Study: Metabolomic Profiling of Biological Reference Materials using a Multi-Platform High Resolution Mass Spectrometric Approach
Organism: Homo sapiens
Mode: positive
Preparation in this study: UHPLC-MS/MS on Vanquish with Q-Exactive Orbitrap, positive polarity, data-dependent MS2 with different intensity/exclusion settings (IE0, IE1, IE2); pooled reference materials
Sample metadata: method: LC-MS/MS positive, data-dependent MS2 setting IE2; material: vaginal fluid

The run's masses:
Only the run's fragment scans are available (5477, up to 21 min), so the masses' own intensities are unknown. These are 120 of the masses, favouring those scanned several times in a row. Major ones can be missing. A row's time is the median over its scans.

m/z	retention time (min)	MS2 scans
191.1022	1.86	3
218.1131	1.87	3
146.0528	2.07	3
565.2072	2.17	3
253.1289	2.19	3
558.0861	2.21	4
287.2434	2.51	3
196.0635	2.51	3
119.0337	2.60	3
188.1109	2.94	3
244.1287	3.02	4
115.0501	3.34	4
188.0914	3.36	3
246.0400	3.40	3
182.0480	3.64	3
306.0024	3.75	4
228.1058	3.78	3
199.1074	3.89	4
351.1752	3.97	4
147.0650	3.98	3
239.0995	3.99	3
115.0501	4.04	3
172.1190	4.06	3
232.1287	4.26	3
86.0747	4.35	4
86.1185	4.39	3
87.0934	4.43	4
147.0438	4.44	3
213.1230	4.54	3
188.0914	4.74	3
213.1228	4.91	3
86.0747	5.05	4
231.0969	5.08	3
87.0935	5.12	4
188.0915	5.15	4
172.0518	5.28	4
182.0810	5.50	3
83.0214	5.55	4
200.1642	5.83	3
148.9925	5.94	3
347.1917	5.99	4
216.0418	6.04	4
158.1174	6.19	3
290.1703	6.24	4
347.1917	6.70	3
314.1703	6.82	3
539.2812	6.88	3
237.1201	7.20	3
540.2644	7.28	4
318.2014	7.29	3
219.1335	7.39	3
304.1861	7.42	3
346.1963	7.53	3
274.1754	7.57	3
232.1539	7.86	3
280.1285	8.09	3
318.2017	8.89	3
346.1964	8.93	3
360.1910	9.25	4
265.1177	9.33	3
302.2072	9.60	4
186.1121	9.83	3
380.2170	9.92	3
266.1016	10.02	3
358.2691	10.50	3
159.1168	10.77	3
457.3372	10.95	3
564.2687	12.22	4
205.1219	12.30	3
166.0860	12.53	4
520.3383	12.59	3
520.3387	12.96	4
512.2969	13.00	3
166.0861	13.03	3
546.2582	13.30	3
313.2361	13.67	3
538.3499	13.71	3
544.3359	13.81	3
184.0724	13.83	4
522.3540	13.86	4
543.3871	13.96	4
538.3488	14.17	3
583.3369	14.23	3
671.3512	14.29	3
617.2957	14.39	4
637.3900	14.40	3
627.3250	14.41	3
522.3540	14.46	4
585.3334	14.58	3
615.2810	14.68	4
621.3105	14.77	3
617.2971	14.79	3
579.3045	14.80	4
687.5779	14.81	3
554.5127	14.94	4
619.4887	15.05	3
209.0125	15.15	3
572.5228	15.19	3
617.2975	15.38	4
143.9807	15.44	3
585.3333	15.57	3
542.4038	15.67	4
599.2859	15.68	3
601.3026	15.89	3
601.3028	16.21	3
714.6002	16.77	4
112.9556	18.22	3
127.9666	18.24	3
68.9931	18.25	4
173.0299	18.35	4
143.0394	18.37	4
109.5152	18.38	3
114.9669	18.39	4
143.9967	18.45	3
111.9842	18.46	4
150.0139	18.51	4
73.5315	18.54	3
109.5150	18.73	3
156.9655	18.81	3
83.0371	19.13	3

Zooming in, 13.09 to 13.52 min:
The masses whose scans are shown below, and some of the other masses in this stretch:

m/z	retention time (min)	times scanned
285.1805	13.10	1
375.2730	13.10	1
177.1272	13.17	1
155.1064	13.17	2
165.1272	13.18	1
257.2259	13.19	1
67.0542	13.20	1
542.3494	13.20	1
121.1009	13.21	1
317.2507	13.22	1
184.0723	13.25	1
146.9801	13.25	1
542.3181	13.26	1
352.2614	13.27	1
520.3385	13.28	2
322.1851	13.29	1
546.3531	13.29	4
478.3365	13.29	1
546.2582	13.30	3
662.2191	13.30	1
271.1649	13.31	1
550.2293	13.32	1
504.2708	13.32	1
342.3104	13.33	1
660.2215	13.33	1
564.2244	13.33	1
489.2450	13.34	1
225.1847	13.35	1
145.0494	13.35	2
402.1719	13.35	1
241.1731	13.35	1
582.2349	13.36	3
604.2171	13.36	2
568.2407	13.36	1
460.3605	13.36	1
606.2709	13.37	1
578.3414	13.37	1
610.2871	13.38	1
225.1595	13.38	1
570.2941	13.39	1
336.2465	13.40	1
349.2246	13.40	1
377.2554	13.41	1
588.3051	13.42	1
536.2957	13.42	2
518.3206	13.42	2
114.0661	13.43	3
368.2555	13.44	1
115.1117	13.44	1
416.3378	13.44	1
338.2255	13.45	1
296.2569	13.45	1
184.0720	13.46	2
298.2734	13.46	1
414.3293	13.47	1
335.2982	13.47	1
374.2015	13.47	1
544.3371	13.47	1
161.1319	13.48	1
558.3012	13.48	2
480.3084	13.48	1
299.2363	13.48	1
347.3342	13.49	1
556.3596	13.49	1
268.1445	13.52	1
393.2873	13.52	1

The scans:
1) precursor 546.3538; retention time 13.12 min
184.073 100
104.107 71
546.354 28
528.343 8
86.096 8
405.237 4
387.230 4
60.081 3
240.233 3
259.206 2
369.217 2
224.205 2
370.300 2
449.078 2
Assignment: Lipid: LPC 20:3 (C28H52NO7P, [M+H]+).
Peak assignments:
- 86.096 = C5H12N+
- 104.107 = C5H14NO+
- 184.073 = C5H15NO4P+
- 528.343 = C28H51NO6P+
- 546.354 = C28H53NO7P+ (precursor)

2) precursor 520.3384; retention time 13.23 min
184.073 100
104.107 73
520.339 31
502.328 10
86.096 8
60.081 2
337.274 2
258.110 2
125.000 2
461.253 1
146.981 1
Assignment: Level 3: LPC 18:2 | C26H50NO7P | [M+H]+.
Peak assignments:
- 86.096 = C5H12N+
- 104.107 = C5H14NO+
- 184.073 = C5H15NO4P+
- 502.328 = C26H49NO6P+
- 520.339 = C26H51NO7P+ (precursor)

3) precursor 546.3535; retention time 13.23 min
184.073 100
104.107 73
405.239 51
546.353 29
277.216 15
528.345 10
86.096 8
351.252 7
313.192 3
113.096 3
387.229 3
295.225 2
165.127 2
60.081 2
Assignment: Composition C26H54NNaO7P+; not identified further. Likely class: Glycerophospholipids.
Peak assignments:
- 86.096 = C5H12N+
- 104.107 = C5H14NO+
- 277.216 = C18H29O2+
- 405.239 = C20H38O6P+
- 546.353 = C26H54NNaO7P+ (precursor)

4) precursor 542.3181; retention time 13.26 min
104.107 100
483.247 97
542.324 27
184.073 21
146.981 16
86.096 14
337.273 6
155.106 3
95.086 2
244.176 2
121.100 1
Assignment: Ion C26H50NNaO7P+, likely [M+Na]+ of C26H50NO7P; structure open. Likely class: Glycerophospholipids.
Peak assignments:
- 86.096 = C5H12N+
- 104.107 = C5H14NO+
- 146.981 = C2H5NaO4P+
- 337.273 = C21H37O3+
- 483.247 = C23H41NaO7P+
- 542.324 = C26H50NNaO7P+ (precursor)

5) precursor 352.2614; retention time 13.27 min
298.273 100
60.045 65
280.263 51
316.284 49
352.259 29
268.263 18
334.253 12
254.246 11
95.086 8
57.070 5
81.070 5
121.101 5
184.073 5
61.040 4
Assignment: Neutral losses: HCl to 316.284. Low-mass fragments fit 121.101 C9H13+, 95.086 C7H11+, 81.070 C6H9+, 60.045 C2H6NO+, 57.070 C4H9+.

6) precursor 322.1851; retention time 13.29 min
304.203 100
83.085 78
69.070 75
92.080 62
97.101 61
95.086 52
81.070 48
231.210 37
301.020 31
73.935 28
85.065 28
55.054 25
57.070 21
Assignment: Best ion formula, uncertain: C14H28NO7+. This spectrum alone may not be enough to confirm it.
Peak assignments:
- 55.054 = C4H7+
- 57.070 = C4H9+
- 69.070 = C5H9+
- 81.070 = C6H9+
- 83.085 = C6H11+
- 85.065 = C5H9O+
- 95.086 = C7H11+
- 97.101 = C7H13+

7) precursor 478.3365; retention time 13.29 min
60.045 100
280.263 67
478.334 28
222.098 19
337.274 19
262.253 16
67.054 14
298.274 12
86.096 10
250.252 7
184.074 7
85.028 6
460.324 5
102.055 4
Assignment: Tentatively the lipid HexCer 18:0;O2 (C24H47NO8, [M+H]+).
Peak assignments:
- 60.045 = C2H6NO+
- 67.054 = C5H7+
- 85.028 = C4H5O2+
- 86.096 = C5H12N+
- 102.055 = C4H8NO2+
- 250.252 = C17H32N+
- 262.253 = C18H32N+
- 280.263 = C18H34NO+
- 298.274 = C18H36NO2+
- 337.274 = C21H37O3+
- 478.334 = C24H48NO8+ (precursor)

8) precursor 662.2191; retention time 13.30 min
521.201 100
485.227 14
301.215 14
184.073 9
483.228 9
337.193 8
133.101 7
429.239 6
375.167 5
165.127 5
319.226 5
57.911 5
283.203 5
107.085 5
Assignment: Neutral losses: C2H8NO4P to 521.201. Low-mass fragments fit 165.127 C11H17O+, 133.101 C10H13+.

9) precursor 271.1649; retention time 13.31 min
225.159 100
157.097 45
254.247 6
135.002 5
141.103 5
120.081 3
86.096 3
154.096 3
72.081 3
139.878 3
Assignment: Composition C13H23N2O4+; not identified further. Likely class: Carboxylic acids and derivatives.
Peak assignments:
- 141.103 = C7H13N2O+
- 157.097 = C7H13N2O2+
- 225.159 = C12H21N2O2+

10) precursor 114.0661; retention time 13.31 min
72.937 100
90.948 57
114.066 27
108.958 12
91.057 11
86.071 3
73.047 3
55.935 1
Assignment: Best ion formula, uncertain: C4H8N3O+. This spectrum alone may not be enough to confirm it. Some main peaks are unassigned, so the spectrum may be mixed.

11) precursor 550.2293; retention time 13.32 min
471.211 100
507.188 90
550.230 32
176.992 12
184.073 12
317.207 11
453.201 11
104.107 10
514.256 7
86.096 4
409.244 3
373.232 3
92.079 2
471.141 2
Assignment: Tentatively COc1cc2cc(c1Cl)NC(=O)C=CC1(C)OC1C(C)C1CC(O)(NC(=O)O1)C(OC)C=CC=C(C)C2 (C27H33ClN2O7, [M+NH4]+).
Peak assignments:
- 86.096 = C5H12N+
- 104.107 = C5H14NO+
- 317.207 = C15H29N2O5+
- 453.201 = C25H29N2O6+
- 471.211 = C25H31N2O7+
- 507.188 = C25H32ClN2O7+
- 550.230 = C27H37ClN3O7+ (precursor)
Ranked candidates for C27H33ClN2O7 [M+NH4]+:
- COc1cc2cc(c1Cl)NC(=O)C=CC1(C)OC1C(C)C1CC(O)(NC(=O)O1)C(OC)C=CC=C(C)C2: 0.66
- something else: 0.34

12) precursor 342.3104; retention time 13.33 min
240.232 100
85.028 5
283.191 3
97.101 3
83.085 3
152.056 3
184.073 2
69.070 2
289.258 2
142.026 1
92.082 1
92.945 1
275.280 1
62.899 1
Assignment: Candidate ion formulas, none certain: C19H40N3O2+ 0.52. If right, neutral C19H39N3O2, [M+H]+. Assuming C19H40N3O2+: peaks explained: 240.232 C15H30NO+, 85.028 C4H5O2+.

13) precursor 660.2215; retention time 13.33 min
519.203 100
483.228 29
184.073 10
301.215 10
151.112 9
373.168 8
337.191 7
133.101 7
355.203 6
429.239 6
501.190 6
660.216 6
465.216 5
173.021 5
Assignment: Neutral losses: C2H8NO4P to 519.203. Low-mass fragments fit 151.112 C10H15O+, 133.101 C10H13+.

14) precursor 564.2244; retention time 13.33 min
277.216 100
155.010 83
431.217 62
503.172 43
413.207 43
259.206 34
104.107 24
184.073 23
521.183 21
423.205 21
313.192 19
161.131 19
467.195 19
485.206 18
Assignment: Neutral losses: C2H8NO4P to 423.205. Low-mass fragments fit 104.107 C5H14NO+. Commonly read as 104.107 (choline), though other structures fit.

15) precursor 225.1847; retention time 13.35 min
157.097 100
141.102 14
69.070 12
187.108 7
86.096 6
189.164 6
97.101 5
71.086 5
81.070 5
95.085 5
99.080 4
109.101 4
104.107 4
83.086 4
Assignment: Ion C14H25O2+, likely [M+H]+ of C14H24O2; structure open. Some main peaks are unassigned, so the spectrum may be mixed.

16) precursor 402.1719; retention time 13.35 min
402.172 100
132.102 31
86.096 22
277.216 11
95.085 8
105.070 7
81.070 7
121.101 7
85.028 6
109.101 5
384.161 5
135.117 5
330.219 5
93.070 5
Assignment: Best ion formula, uncertain: C22H28NO4S+.
Peak assignments:
- 81.070 = C6H9+
- 85.028 = C4H5O2+
- 86.096 = C5H12N+
- 93.070 = C7H9+
- 95.085 = C7H11+
- 105.070 = C8H9+
- 109.101 = C8H13+
- 121.101 = C9H13+
- 132.102 = C6H14NO2+
- 135.117 = C10H15+
- 402.172 = C22H28NO4S+ (precursor)

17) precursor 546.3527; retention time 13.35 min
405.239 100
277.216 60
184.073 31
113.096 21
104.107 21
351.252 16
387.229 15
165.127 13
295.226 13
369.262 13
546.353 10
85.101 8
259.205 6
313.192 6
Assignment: Probably LPC 18:0, C26H54NO7P, as [M+Na]+.
Peak assignments:
- 85.101 = C6H13+
- 104.107 = C5H14NO+
- 113.096 = C7H13O+
- 165.127 = C11H17O+
- 259.205 = C18H27O+
- 277.216 = C18H29O2+
- 295.226 = C18H31O3+
- 405.239 = C20H38O6P+
- 546.353 = C26H54NNaO7P+ (precursor)

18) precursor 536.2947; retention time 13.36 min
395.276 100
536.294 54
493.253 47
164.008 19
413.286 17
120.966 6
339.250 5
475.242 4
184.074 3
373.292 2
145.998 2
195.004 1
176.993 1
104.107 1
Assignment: Neutral losses: C2H8NO4P to 395.276. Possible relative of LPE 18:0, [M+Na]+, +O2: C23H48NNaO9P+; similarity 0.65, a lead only.

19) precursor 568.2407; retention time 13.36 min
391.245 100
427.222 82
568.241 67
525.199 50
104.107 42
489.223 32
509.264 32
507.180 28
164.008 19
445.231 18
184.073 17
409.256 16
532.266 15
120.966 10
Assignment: Neutral losses: HCl to 532.266, C2H8NO4P to 427.222. Low-mass fragments fit 104.107 C5H14NO+. Commonly read as 104.107 (choline), though other structures fit.

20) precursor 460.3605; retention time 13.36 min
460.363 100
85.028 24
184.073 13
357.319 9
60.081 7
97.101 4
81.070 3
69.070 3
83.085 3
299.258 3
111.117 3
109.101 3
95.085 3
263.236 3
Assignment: Lipid: CAR 18:0;O2 (C25H49NO6, [M+H]+).
Peak assignments:
- 60.081 = C3H10N+
- 69.070 = C5H9+
- 81.070 = C6H9+
- 83.085 = C6H11+
- 85.028 = C4H5O2+
- 95.085 = C7H11+
- 97.101 = C7H13+
- 109.101 = C8H13+
- 111.117 = C8H15+
- 299.258 = C18H35O3+
- 460.363 = C25H50NO6+ (precursor)

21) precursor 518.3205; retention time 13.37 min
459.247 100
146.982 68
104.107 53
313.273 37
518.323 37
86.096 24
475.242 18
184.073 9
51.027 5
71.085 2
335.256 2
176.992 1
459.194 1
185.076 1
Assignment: C24H50NO7P, seen as [M+Na]+: LPC 16:0. Belongs to lysophosphatidylcholine.
Peak assignments:
- 86.096 = C5H12N+
- 104.107 = C5H14NO+
- 146.982 = C2H5NaO4P+
- 176.992 = C3H7NaO5P+
- 313.273 = C19H37O3+
- 459.247 = C21H41NaO7P+
- 518.323 = C24H50NNaO7P+ (precursor)

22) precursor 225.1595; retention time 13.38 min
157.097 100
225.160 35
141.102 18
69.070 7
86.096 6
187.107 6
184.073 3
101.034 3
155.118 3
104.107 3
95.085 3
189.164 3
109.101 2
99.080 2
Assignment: Composition C12H21N2O2+; not identified further. Likely class: Azolidines.
Peak assignments:
- 69.070 = C5H9+
- 86.096 = C5H12N+
- 141.102 = C7H13N2O+
- 157.097 = C7H13N2O2+
- 225.160 = C12H21N2O2+ (precursor)

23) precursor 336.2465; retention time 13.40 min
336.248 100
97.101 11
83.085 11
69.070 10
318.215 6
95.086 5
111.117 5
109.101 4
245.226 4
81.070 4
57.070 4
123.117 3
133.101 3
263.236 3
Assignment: Low-mass fragments fit 133.101 C10H13+, 123.117 C9H15+, 111.117 C8H15+, 109.101 C8H13+, 97.101 C7H13+, 95.086 C7H11+, 83.085 C6H11+, 81.070 C6H9+, 69.070 C5H9+, 57.070 C4H9+. Candidate ion formulas, none certain: C19H34N3S+ 0.10.

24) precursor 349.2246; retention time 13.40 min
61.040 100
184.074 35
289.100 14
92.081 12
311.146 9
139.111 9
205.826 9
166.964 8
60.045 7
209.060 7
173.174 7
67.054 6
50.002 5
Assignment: Low-mass fragments fit 67.054 C5H7+, 60.045 C2H6NO+.

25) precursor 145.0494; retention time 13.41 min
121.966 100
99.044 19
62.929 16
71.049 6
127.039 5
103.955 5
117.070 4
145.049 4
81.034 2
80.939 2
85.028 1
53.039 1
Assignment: Composition C6H9O4+; not identified further. Some main peaks are unassigned, so the spectrum may be mixed.

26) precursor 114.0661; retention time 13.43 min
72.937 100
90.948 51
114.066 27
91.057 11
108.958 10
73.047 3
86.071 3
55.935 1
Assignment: Best ion formula, uncertain: C4H8N3O+. This spectrum alone may not be enough to confirm it. Some main peaks are unassigned, so the spectrum may be mixed.

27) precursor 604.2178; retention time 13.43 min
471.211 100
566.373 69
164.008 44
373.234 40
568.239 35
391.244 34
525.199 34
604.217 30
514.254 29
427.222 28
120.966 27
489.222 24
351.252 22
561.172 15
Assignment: Unassigned.

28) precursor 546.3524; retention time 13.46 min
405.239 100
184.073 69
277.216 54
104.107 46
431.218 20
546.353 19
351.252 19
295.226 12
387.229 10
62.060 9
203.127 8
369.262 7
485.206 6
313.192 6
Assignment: Probably LPC 18:0, C26H54NO7P, as [M+Na]+.
Peak assignments:
- 62.060 = C2H8NO+
- 104.107 = C5H14NO+
- 203.127 = C10H19O4+
- 277.216 = C18H29O2+
- 295.226 = C18H31O3+
- 405.239 = C20H38O6P+
- 546.353 = C26H54NNaO7P+ (precursor)

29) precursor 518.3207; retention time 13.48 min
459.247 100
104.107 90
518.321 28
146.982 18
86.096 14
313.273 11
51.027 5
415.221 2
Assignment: LPC 16:0, C24H50NO7P, [M+Na]+ (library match). Class: lysophosphatidylcholine.
Peak assignments:
- 86.096 = C5H12N+
- 104.107 = C5H14NO+
- 146.982 = C2H5NaO4P+
- 313.273 = C19H37O3+
- 415.221 = C19H37NaO6P+
- 459.247 = C21H41NaO7P+
- 518.321 = C24H50NNaO7P+ (precursor)

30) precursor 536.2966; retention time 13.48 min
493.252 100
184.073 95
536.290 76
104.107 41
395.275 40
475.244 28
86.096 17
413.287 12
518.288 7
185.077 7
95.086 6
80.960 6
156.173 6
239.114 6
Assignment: Low-mass fragments fit 104.107 C5H14NO+, 95.086 C7H11+, 86.096 C5H12N+. Commonly read as 104.107 (choline), though other structures fit. Candidate ion formulas, none certain: C27H42N3O8+ 0.11.

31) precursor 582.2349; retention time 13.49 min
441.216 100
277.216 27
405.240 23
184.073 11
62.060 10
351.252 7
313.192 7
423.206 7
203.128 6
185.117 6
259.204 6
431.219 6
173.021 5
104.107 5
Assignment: Neutral losses: C2H8NO4P to 441.216. Low-mass fragments fit 62.060 C2H8NO+.

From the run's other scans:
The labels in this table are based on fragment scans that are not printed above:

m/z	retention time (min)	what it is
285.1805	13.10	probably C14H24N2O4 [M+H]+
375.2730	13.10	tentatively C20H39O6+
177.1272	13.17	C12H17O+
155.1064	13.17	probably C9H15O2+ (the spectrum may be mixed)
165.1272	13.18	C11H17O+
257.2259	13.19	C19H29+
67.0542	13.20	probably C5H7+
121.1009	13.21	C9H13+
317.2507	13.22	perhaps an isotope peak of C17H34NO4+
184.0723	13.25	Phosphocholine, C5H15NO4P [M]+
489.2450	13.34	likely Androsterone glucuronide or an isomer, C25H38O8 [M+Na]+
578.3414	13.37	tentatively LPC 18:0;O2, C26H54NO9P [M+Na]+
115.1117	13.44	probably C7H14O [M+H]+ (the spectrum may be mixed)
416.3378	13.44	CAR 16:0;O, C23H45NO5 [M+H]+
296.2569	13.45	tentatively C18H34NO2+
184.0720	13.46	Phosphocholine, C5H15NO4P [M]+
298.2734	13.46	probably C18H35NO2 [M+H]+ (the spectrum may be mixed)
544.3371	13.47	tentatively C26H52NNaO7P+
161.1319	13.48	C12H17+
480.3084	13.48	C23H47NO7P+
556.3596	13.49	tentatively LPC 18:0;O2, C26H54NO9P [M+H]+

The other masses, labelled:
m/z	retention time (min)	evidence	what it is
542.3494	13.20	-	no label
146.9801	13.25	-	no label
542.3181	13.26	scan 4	probably C26H50NO7P [M+Na]+
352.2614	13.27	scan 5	no label
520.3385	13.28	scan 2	LPC 18:2, C26H50NO7P [M+H]+
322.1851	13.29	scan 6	tentatively C14H28NO7+
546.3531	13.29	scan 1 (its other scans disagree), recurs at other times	LPC 20:3, C28H52NO7P [M+H]+ (perhaps background, or a peak's tail)
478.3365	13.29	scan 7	tentatively HexCer 18:0;O2, C24H47NO8 [M+H]+
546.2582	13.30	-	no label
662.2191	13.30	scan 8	no label
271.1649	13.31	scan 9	C13H23N2O4+
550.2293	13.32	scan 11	tentatively COc1cc2cc(c1Cl)NC(=O)C=CC1(C)OC1C(C)C1CC(O)(NC(=O)O1)C(OC)C=CC=C(C)C2, C27H33ClN2O7 [M+NH4]+
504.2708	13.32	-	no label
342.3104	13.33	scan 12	no label
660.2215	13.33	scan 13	no label
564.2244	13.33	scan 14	no label
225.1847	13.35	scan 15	probably C14H24O2 [M+H]+ (the spectrum may be mixed)
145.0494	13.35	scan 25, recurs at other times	probably C6H9O4+ (the spectrum may be mixed) (perhaps background, or a peak's tail)
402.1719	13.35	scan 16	tentatively C22H28NO4S+
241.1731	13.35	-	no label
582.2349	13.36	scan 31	no label
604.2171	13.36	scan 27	no label
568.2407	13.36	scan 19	no label
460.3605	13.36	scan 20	CAR 18:0;O2, C25H49NO6 [M+H]+
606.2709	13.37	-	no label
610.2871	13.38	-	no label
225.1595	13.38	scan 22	C12H21N2O2+
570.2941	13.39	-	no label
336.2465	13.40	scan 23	no label
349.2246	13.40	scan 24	no label
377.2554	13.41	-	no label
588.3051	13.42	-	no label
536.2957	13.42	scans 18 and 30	no label
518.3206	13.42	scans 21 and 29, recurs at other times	putatively LPC 16:0, C24H50NO7P [M+Na]+ (perhaps background, or a peak's tail)
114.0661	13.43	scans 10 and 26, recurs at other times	tentatively C4H8N3O+ (the spectrum may be mixed) (perhaps background, or a peak's tail)
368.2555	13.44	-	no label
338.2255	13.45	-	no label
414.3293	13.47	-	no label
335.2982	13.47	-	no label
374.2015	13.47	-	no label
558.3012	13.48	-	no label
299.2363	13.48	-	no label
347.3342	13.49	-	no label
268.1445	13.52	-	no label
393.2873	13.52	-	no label